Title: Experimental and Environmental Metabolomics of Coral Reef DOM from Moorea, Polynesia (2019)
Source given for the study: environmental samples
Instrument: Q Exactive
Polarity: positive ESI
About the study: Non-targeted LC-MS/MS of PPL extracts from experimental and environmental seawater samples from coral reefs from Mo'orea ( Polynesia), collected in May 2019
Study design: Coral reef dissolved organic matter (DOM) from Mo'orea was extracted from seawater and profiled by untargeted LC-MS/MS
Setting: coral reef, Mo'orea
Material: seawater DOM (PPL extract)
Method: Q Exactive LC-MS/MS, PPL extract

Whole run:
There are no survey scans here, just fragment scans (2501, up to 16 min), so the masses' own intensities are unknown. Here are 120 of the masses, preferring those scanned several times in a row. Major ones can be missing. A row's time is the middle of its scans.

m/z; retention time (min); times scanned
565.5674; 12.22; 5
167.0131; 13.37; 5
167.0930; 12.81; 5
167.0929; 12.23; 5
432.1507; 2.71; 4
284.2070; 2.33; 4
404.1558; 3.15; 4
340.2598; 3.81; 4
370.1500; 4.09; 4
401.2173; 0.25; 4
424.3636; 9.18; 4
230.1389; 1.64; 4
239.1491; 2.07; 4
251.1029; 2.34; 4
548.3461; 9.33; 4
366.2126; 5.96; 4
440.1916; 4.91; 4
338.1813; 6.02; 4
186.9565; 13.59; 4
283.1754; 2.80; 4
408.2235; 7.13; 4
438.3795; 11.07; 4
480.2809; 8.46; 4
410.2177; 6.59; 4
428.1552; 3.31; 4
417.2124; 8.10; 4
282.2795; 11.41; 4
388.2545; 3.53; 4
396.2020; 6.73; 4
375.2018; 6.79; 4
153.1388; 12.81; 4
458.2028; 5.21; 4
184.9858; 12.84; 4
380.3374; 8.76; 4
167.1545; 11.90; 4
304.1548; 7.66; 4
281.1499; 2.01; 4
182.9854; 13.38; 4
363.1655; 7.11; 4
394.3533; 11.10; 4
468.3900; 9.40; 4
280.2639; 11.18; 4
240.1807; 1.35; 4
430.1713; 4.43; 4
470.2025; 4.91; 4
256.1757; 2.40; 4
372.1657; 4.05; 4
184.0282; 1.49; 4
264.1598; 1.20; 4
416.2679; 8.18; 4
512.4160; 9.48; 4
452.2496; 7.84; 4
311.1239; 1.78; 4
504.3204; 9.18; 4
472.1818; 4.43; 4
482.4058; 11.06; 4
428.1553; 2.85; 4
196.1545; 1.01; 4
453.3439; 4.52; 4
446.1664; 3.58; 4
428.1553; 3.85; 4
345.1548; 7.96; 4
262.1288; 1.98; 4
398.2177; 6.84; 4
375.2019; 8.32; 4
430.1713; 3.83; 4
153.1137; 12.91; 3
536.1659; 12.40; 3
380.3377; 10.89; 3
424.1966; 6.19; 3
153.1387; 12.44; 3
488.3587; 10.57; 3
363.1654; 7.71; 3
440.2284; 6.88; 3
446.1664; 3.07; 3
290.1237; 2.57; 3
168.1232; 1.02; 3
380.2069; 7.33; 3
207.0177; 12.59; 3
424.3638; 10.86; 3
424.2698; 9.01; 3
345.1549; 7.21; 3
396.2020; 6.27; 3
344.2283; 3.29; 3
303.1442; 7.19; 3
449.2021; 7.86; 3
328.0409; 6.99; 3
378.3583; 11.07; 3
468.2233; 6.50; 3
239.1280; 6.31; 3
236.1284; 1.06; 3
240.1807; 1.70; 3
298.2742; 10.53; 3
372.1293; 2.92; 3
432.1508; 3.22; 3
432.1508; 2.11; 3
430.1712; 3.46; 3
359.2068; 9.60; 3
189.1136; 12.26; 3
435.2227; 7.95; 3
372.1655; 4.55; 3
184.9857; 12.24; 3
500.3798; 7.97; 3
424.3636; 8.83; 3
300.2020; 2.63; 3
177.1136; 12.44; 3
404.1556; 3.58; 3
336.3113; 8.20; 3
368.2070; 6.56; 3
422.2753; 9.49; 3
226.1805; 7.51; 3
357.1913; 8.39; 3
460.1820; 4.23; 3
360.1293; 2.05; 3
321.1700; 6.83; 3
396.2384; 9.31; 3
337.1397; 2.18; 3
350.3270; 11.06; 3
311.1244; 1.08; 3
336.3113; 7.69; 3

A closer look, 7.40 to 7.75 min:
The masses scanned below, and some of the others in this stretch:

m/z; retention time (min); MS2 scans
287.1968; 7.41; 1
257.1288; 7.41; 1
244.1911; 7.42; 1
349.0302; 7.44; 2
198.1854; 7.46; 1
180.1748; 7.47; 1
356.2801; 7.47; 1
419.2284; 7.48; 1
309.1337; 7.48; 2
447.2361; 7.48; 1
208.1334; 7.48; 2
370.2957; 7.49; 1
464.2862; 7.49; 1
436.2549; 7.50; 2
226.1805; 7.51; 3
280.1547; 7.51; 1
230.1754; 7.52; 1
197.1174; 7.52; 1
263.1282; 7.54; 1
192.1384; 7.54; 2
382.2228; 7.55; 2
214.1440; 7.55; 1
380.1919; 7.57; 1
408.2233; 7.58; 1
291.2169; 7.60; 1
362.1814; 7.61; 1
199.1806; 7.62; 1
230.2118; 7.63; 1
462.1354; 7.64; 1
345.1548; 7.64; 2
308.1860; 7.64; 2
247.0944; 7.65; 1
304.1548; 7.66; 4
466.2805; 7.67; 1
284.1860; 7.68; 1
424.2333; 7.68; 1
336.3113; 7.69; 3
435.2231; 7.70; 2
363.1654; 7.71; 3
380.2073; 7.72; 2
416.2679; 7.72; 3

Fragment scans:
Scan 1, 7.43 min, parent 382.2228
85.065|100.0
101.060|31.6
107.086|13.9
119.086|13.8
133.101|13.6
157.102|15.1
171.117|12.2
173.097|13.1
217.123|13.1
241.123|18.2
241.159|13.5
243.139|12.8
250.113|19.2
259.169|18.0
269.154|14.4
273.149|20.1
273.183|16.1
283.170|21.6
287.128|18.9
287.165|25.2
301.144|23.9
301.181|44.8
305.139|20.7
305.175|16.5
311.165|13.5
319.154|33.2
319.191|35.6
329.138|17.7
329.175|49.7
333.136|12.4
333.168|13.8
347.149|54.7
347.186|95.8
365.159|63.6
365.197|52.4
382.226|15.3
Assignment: Likely formula C20H28O6 ([M+NH4]+, ion C20H32NO6+). Estimated probability 0.99.
Peak assignments: 85.065 = C5H9O+; 101.060 = C5H9O2+; 107.086 = C8H11+; 119.086 = C9H11+; 133.101 = C10H13+; 157.102 = C12H13+; 171.117 = C13H15+; 173.097 = C12H13O+; 217.123 = C14H17O2+; 241.159 = C17H21O+; 259.169 = C17H23O2+; 269.154 = C18H21O2+; 273.149 = C17H21O3+; 283.170 = C19H23O2+; 287.128 = C17H19O4+; 287.165 = C18H23O3+; 301.144 = C18H21O4+; 301.181 = C19H25O3+; 305.139 = C17H21O5+; 305.175 = C18H25O4+ (loss of C2H7NO2); 311.165 = C20H23O3+; 319.154 = C18H23O5+; 319.191 = C19H27O4+ (loss of CH5NO2); 329.175 = C20H25O4+ (loss of 2 H2O + NH3); 347.186 = C20H27O5+ (loss of H2O + NH3); 365.197 = C20H29O6+ (loss of NH3); 382.226 = C20H32NO6+ (precursor)

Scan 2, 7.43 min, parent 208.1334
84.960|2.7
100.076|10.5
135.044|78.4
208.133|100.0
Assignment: Ion formula C12H18NO2+; adduct and structure open. Estimated probability 1.00. Likely class: Benzene and substituted derivatives.
Peak assignments: 100.076 = C5H10NO+; 135.044 = C8H7O2+ (loss of C4H11N); 208.133 = C12H18NO2+ (precursor)

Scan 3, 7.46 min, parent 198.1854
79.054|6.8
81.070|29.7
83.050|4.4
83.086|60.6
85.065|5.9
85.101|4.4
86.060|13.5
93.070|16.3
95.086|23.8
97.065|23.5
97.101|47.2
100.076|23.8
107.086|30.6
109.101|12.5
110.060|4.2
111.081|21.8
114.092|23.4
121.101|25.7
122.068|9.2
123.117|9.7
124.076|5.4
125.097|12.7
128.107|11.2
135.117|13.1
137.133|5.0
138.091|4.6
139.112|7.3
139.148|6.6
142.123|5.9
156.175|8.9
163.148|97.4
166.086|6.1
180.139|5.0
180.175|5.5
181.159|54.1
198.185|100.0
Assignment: Ion formula C12H24NO+; adduct and structure open. Estimated probability 1.00.
Peak assignments: 79.054 = C6H7+; 81.070 = C6H9+; 83.050 = C5H7O+; 83.086 = C6H11+; 85.065 = C5H9O+; 85.101 = C6H13+; 86.060 = C4H8NO+; 93.070 = C7H9+; 95.086 = C7H11+; 97.065 = C6H9O+; 97.101 = C7H13+; 100.076 = C5H10NO+ (loss of C7H14); 107.086 = C8H11+; 109.101 = C8H13+ (loss of C4H11NO); 111.081 = C7H11O+ (loss of C5H13N); 114.092 = C6H12NO+ (loss of C6H12); 121.101 = C9H13+; 123.117 = C9H15+ (loss of C3H9NO); 125.097 = C8H13O+ (loss of C4H11N); 128.107 = C7H14NO+ (loss of C5H10); 135.117 = C10H15+; 137.133 = C10H17+ (loss of C2H7NO); 139.112 = C9H15O+ (loss of C3H9N); 139.148 = C10H19+ (loss of C2H5NO); 142.123 = C8H16NO+ (loss of C4H8); 156.175 = C10H22N+ (loss of C2H2O); 163.148 = C12H19+ (loss of H2O + NH3); 180.175 = C12H22N+ (loss of H2O); 181.159 = C12H21O+ (loss of NH3); 198.185 = C12H24NO+ (precursor)

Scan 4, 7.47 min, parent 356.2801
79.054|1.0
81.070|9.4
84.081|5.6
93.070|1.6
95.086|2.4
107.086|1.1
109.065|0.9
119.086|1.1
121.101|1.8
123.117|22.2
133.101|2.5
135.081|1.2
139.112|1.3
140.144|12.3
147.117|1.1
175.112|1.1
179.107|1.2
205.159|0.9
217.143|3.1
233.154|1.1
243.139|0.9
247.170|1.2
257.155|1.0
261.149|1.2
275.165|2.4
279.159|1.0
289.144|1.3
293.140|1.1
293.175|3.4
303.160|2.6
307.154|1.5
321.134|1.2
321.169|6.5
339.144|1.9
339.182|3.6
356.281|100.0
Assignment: Likely formula C20H37NO4 ([M+H]+, ion C20H38NO4+). Estimated probability 0.97. Likely class: Fatty Acyls.
Peak assignments: 79.054 = C6H7+; 81.070 = C6H9+; 84.081 = C5H10N+; 93.070 = C7H9+; 95.086 = C7H11+; 107.086 = C8H11+; 109.065 = C7H9O+; 119.086 = C9H11+; 121.101 = C9H13+; 123.117 = C9H15+; 133.101 = C10H13+; 135.081 = C9H11O+; 139.112 = C9H15O+; 140.144 = C9H18N+; 147.117 = C11H15+; 175.112 = C12H15O+; 179.107 = C11H15O2+; 217.143 = C11H21O4+; 356.281 = C20H38NO4+ (precursor)

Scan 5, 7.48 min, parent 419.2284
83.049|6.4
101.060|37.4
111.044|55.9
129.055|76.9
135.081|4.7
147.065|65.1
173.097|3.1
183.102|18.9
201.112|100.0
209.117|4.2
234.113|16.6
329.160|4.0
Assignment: Formula C20H34O9, ion [M+H]+. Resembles (AA-BD)2 linear (O=C(O)CCCCC(=O)OCCCCOC(=O)CCCCC(=O)OCCCCO) but not peak for peak; possibly an isomer.
Peak assignments: 83.049 = C5H7O+; 101.060 = C5H9O2+; 111.044 = C6H7O2+; 129.055 = C6H9O3+; 147.065 = C6H11O4+; 183.102 = C10H15O3+; 201.112 = C10H17O4+; 329.160 = C16H25O7+ (loss of C4H10O2)

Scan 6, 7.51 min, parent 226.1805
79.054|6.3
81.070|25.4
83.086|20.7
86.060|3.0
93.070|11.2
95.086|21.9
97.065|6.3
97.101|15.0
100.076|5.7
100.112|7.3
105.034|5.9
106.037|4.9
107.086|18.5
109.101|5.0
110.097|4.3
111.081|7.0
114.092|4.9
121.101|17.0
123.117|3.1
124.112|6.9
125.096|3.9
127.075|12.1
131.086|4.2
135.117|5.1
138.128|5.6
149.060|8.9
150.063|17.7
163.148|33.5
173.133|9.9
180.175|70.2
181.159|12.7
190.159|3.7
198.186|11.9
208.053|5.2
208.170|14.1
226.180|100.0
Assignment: Ion formula C13H24NO2+; adduct and structure open. Estimated probability 1.00.
Possible structures (probability): 9% 13-amino-13-oxotridecanoic acid, NC(=O)CCCCCCCCCCCC(=O)O as [M+H-H2O]+ (in silico); 3% azacyclotetradecane-2,14-dione, O=C1CCCCCCCCCCCC(=O)N1 as [M+H]+; 3% 12-(methylamino)-12-oxododecanoic acid, CNC(=O)CCCCCCCCCCC(=O)O as [M+H-H2O]+; 85% other
Peak assignments: 79.054 = C6H7+; 81.070 = C6H9+; 83.086 = C6H11+; 86.060 = C4H8NO+; 93.070 = C7H9+; 95.086 = C7H11+; 97.065 = C6H9O+; 97.101 = C7H13+; 100.076 = C5H10NO+; 100.112 = C6H14N+; 105.034 = C7H5O+; 107.086 = C8H11+; 109.101 = C8H13+; 110.097 = C7H12N+; 111.081 = C7H11O+; 114.092 = C6H12NO+; 121.101 = C9H13+; 123.117 = C9H15+; 124.112 = C8H14N+; 125.096 = C8H13O+; 127.075 = C7H11O2+ (loss of C6H13N); 131.086 = C10H11+; 135.117 = C10H15+ (loss of C3H9NO2); 138.128 = C9H16N+ (loss of C4H8O2); 163.148 = C12H19+ (loss of CH5NO2); 173.133 = C13H17+ (loss of 2 H2O + NH3); 180.175 = C12H22N+ (loss of CH2O2); 181.159 = C12H21O+ (loss of CH3NO); 190.159 = C13H20N+ (loss of 2 H2O); 198.186 = C12H24NO+ (loss of CO); 208.170 = C13H22NO+ (loss of H2O); 226.180 = C13H24NO2+ (precursor)

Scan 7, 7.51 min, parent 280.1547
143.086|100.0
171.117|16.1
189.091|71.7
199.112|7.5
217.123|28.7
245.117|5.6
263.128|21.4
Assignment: Likely formula C15H18O4 ([M+NH4]+, ion C15H22NO4+). Estimated probability 0.99.
Peak assignments: 143.086 = C11H11+; 171.117 = C13H15+; 189.091 = C12H13O2+ (loss of C3H9NO2); 199.112 = C14H15O+; 217.123 = C14H17O2+ (loss of CH5NO2); 245.117 = C15H17O3+ (loss of H2O + NH3); 263.128 = C15H19O4+ (loss of NH3)

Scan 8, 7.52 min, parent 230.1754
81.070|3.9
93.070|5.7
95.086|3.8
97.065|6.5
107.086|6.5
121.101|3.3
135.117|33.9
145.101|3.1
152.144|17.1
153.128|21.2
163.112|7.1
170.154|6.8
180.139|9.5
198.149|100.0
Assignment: Likely formula C12H23NO3 ([M+H]+, ion C12H24NO3+). Estimated probability 1.00. Likely class: Fatty Acyls.
Peak assignments: 93.070 = C7H9+; 97.065 = C6H9O+; 107.086 = C8H11+; 135.117 = C10H15+; 152.144 = C10H18N+ (loss of C2H6O3); 153.128 = C10H17O+ (loss of C2H7NO2); 163.112 = C11H15O+; 170.154 = C10H20NO+ (loss of C2H4O2); 180.139 = C11H18NO+; 198.149 = C11H20NO2+ (loss of CH4O)

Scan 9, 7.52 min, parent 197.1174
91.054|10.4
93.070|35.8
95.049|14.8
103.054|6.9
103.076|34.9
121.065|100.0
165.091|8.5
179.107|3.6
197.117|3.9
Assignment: Ion formula C11H17O3+; adduct and structure open. Estimated probability 1.00.
Peak assignments: 91.054 = C7H7+; 93.070 = C7H9+; 95.049 = C6H7O+; 103.054 = C8H7+; 103.076 = C5H11O2+ (loss of C6H6O); 121.065 = C8H9O+ (loss of C3H8O2); 165.091 = C10H13O2+ (loss of CH4O); 197.117 = C11H17O3+ (precursor)

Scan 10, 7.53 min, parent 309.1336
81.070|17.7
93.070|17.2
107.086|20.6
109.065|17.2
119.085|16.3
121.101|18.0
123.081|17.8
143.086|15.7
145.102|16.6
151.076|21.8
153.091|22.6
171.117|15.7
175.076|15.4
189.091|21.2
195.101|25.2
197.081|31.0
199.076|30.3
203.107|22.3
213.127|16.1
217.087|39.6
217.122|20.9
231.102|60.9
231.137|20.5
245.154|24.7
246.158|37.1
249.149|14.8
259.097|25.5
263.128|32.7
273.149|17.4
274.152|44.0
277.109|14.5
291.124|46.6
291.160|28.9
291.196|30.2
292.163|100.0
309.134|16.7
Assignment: Likely formula C16H20O6 ([M+H]+, ion C16H21O6+). Estimated probability 0.81.
Peak assignments: 81.070 = C6H9+; 93.070 = C7H9+; 107.086 = C8H11+; 109.065 = C7H9O+; 119.085 = C9H11+; 121.101 = C9H13+; 123.081 = C8H11O+; 143.086 = C11H11+; 145.102 = C11H13+; 151.076 = C9H11O2+; 153.091 = C9H13O2+; 171.117 = C13H15+; 175.076 = C11H11O2+; 189.091 = C12H13O2+; 195.101 = C11H15O3+; 197.081 = C10H13O4+; 199.076 = C13H11O2+; 203.107 = C13H15O2+; 213.127 = C15H17O+ (loss of CH4O5); 217.087 = C13H13O3+ (loss of C3H8O3); 217.122 = C14H17O2+ (loss of C2H4O4); 231.102 = C14H15O3+ (loss of C2H6O3); 259.097 = C15H15O4+; 263.128 = C15H19O4+ (loss of CH2O2); 291.124 = C16H19O5+ (loss of H2O); 309.134 = C16H21O6+ (precursor)

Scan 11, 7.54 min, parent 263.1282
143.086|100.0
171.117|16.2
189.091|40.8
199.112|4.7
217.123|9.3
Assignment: Comes out with scan 7, and the two masses fit one molecule, C15H18O4, as [M+NH4]+ there and [M+H]+ here. So this ion is probably C15H19O4+.
Peak assignments: 143.086 = C11H11+; 171.117 = C13H15+ (loss of C2H4O4); 189.091 = C12H13O2+ (loss of C3H6O2); 199.112 = C14H15O+ (loss of CH2O2 + H2O); 217.123 = C14H17O2+ (loss of CH2O2)

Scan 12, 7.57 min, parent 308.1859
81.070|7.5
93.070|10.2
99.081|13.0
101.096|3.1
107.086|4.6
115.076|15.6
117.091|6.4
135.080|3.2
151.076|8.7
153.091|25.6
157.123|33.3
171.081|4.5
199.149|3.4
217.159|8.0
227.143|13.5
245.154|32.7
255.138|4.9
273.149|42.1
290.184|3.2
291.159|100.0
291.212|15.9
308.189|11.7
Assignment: Likely formula C17H22O4 ([M+NH4]+, ion C17H26NO4+). Estimated probability 0.95.
Peak assignments: 81.070 = C6H9+; 93.070 = C7H9+; 99.081 = C6H11O+; 107.086 = C8H11+; 115.076 = C6H11O2+; 117.091 = C6H13O2+; 151.076 = C9H11O2+; 153.091 = C9H13O2+; 157.123 = C9H17O2+; 217.159 = C15H21O+ (loss of C2H5NO3); 227.143 = C16H19O+; 245.154 = C16H21O2+ (loss of CH5NO2); 255.138 = C17H19O2+ (loss of 2 H2O + NH3); 273.149 = C17H21O3+ (loss of H2O + NH3); 291.159 = C17H23O4+ (loss of NH3); 308.189 = C17H26NO4+ (precursor)

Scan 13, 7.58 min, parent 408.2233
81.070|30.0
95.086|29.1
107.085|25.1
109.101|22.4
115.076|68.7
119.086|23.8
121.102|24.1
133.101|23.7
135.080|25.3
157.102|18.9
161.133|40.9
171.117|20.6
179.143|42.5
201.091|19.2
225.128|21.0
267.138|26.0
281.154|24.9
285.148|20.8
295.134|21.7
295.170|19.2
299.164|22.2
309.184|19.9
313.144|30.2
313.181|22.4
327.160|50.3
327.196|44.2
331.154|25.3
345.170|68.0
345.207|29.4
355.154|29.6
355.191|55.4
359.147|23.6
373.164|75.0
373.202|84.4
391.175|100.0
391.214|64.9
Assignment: Likely formula C18H30O9 ([M+NH4]+, ion C18H34NO9+). Much of the strong signal is not assigned to this ion.

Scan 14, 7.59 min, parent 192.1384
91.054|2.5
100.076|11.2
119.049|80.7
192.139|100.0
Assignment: DEET, CCN(CC)C(=O)c1cccc(C)c1; C12H17NO, [M+H]+. No standard was run. Estimated probability 0.94. Likely class: Benzene and substituted derivatives.
Possible structures for C12H17NO [M+H]+ (probability): 94% DEET, CCN(CC)C(=O)c1cccc(C)c1; 6% other
Peak assignments: 100.076 = C5H10NO+ (loss of C7H8); 119.049 = C8H7O+ (loss of C4H11N); 192.139 = C12H18NO+ (precursor)

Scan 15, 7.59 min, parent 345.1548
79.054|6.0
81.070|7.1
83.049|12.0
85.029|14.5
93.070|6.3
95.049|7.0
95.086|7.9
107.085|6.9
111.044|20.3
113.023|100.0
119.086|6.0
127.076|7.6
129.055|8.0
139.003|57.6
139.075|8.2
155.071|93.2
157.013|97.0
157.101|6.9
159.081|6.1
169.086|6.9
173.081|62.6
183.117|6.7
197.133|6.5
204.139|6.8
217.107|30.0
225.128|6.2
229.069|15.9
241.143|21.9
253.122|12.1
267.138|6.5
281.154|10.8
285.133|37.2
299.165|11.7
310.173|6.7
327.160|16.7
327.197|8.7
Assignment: Possibly a dimer of the ion at 173.081. Candidate ion formulas, none certain: C16H25O8+ 0.79. Top candidate: [M+H]+ of C16H24O8. If C16H25O8+: peaks explained: 285.133 C14H21O6+, 241.143 C13H21O4+, 217.107 C10H17O5+, 197.133 C15H17+, 183.117 C14H15+, 173.081 C8H13O4+, 169.086 C9H13O3+, 159.081 C11H11O+, 157.101 C12H13+, 157.013 C6H5O5+, 155.071 C8H11O3+, 139.075 C8H11O2+, 129.055 C6H9O3+, 127.076 C7H11O2+, 119.086 C9H11+, 113.023 C5H5O3+, 111.044 C6H7O2+, 107.085 C8H11+, 95.086 C7H11+, 95.049 C6H7O+, 93.070 C7H9+, 85.029 C4H5O2+, 83.049 C5H7O+, 81.070 C6H9+, 79.054 C6H7+. Losses from the precursor: C2H4O2 to 285.133.

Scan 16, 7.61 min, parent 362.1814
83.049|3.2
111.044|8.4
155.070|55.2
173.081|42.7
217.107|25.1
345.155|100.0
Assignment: Likely formula C16H24O8 ([M+NH4]+, ion C16H28NO8+). Estimated probability 0.99.
Possible structures for C16H24O8 [M+NH4]+ (probability): 44% 1,4,11,14-tetraoxacycloicosane-5,10,15,20-tetrone, O=C1CCCCC(=O)OCCOC(=O)CCCCC(=O)OCCO1; 3% 1,6,11,16-tetraoxacycloicosane-2,5,12,15-tetrone, O=C1CCC(=O)OCCCCOC(=O)CCC(=O)OCCCCO1; 53% other
Peak assignments: 111.044 = C6H7O2+; 155.070 = C8H11O3+; 173.081 = C8H13O4+; 217.107 = C10H17O5+; 345.155 = C16H25O8+ (loss of NH3)

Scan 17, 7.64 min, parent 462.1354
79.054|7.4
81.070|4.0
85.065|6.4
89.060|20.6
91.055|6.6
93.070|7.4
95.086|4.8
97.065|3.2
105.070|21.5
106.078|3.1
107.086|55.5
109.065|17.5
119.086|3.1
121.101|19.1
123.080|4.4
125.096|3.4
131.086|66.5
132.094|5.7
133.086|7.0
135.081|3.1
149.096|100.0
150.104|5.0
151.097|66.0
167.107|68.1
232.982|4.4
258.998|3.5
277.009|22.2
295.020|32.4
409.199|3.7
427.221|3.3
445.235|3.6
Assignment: By mass alone: 167.107 C10H15O2+, 151.097 C6H15O4+, 149.096 C10H13O+, 133.086 C6H13O3+, 131.086 C10H11+, 121.101 C9H13+, 109.065 C7H9O+, 107.086 C8H11+, 105.070 C8H9+, 93.070 C7H9+, 91.055 C7H7+, 89.060 C4H9O2+, 85.065 C5H9O+, 79.054 C6H7+. Possible markers: 89.060 (polyethylene glycol unit).

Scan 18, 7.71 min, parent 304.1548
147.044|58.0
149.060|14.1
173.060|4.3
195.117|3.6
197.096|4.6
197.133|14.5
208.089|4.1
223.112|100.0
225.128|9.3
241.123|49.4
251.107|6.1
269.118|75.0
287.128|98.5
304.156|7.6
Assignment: Likely formula C17H18O4 ([M+NH4]+, ion C17H22NO4+). Estimated probability 0.96.
Peak assignments: 147.044 = C9H7O2+; 149.060 = C9H9O2+; 173.060 = C11H9O2+; 197.096 = C14H13O+; 197.133 = C15H17+; 223.112 = C16H15O+; 225.128 = C16H17O+ (loss of CH5NO3); 241.123 = C16H17O2+ (loss of CH5NO2); 251.107 = C17H15O2+ (loss of 2 H2O + NH3); 269.118 = C17H17O3+ (loss of H2O + NH3); 287.128 = C17H19O4+ (loss of NH3); 304.156 = C17H22NO4+ (precursor)

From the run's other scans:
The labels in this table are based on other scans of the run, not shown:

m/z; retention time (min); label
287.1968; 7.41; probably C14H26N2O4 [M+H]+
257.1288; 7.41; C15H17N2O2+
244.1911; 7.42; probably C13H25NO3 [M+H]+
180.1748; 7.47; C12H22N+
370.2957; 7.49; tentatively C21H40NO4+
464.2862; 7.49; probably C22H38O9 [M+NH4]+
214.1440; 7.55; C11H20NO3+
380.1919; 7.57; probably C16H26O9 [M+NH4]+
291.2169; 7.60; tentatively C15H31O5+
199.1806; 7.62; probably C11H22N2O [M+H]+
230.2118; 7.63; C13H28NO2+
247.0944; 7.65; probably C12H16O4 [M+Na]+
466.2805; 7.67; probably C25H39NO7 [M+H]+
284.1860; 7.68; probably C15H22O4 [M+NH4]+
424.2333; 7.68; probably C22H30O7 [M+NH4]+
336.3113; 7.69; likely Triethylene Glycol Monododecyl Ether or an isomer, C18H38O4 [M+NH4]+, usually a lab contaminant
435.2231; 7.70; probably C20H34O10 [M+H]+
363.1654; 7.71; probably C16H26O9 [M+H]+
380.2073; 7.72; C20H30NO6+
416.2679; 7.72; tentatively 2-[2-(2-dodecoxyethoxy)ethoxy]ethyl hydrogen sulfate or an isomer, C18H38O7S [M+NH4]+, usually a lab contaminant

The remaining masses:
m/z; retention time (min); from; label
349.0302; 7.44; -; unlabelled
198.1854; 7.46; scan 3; C12H24NO+
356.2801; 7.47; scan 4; probably C20H37NO4 [M+H]+
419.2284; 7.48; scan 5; tentatively (AA-BD)2 linear or an isomer, C20H34O9 [M+H]+, usually a lab contaminant
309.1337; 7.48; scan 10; probably C16H20O6 [M+H]+
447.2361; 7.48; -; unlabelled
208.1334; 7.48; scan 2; C12H18NO2+
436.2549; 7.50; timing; probably [M+NH4]+ of the molecule that gives 419.2284 (tentatively (AA-BD)2 linear or an isomer), usually a lab contaminant
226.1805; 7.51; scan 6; C13H24NO2+
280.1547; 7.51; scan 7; probably C15H18O4 [M+NH4]+
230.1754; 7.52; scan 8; probably C12H23NO3 [M+H]+
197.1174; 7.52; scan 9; C11H17O3+
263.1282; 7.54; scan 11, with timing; probably [M+H]+ of the molecule that gives 280.1547 (C15H18O4)
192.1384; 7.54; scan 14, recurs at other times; DEET, C12H17NO [M+H]+ (perhaps background, or a peak's tail)
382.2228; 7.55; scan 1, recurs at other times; probably C20H28O6 [M+NH4]+ (perhaps background, or a peak's tail)
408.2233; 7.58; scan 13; probably C18H30O9 [M+NH4]+ (the spectrum may be mixed)
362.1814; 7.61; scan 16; probably C16H24O8 [M+NH4]+
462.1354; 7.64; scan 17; unlabelled
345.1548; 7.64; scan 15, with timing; probably [M+H-H2O]+ of the molecule that gives 363.1654 (C16H26O9)
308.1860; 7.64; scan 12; probably C17H22O4 [M+NH4]+
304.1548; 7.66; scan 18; probably C17H18O4 [M+NH4]+

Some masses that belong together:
- At 7.48 min, 2 masses probably come from one molecule, tentatively (AA-BD)2 linear or an isomer (C20H34O9), usually a lab contaminant: 419.2284 [M+H]+ and 436.2549 [M+NH4]+.
- At 7.51 min, 2 masses probably come from one molecule, C15H18O4: 280.1547 [M+NH4]+ and 263.1282 [M+H]+.
- At 7.71 min, 2 masses probably come from one molecule, C16H26O9: 363.1654 [M+H]+ and 345.1548 [M+H-H2O]+.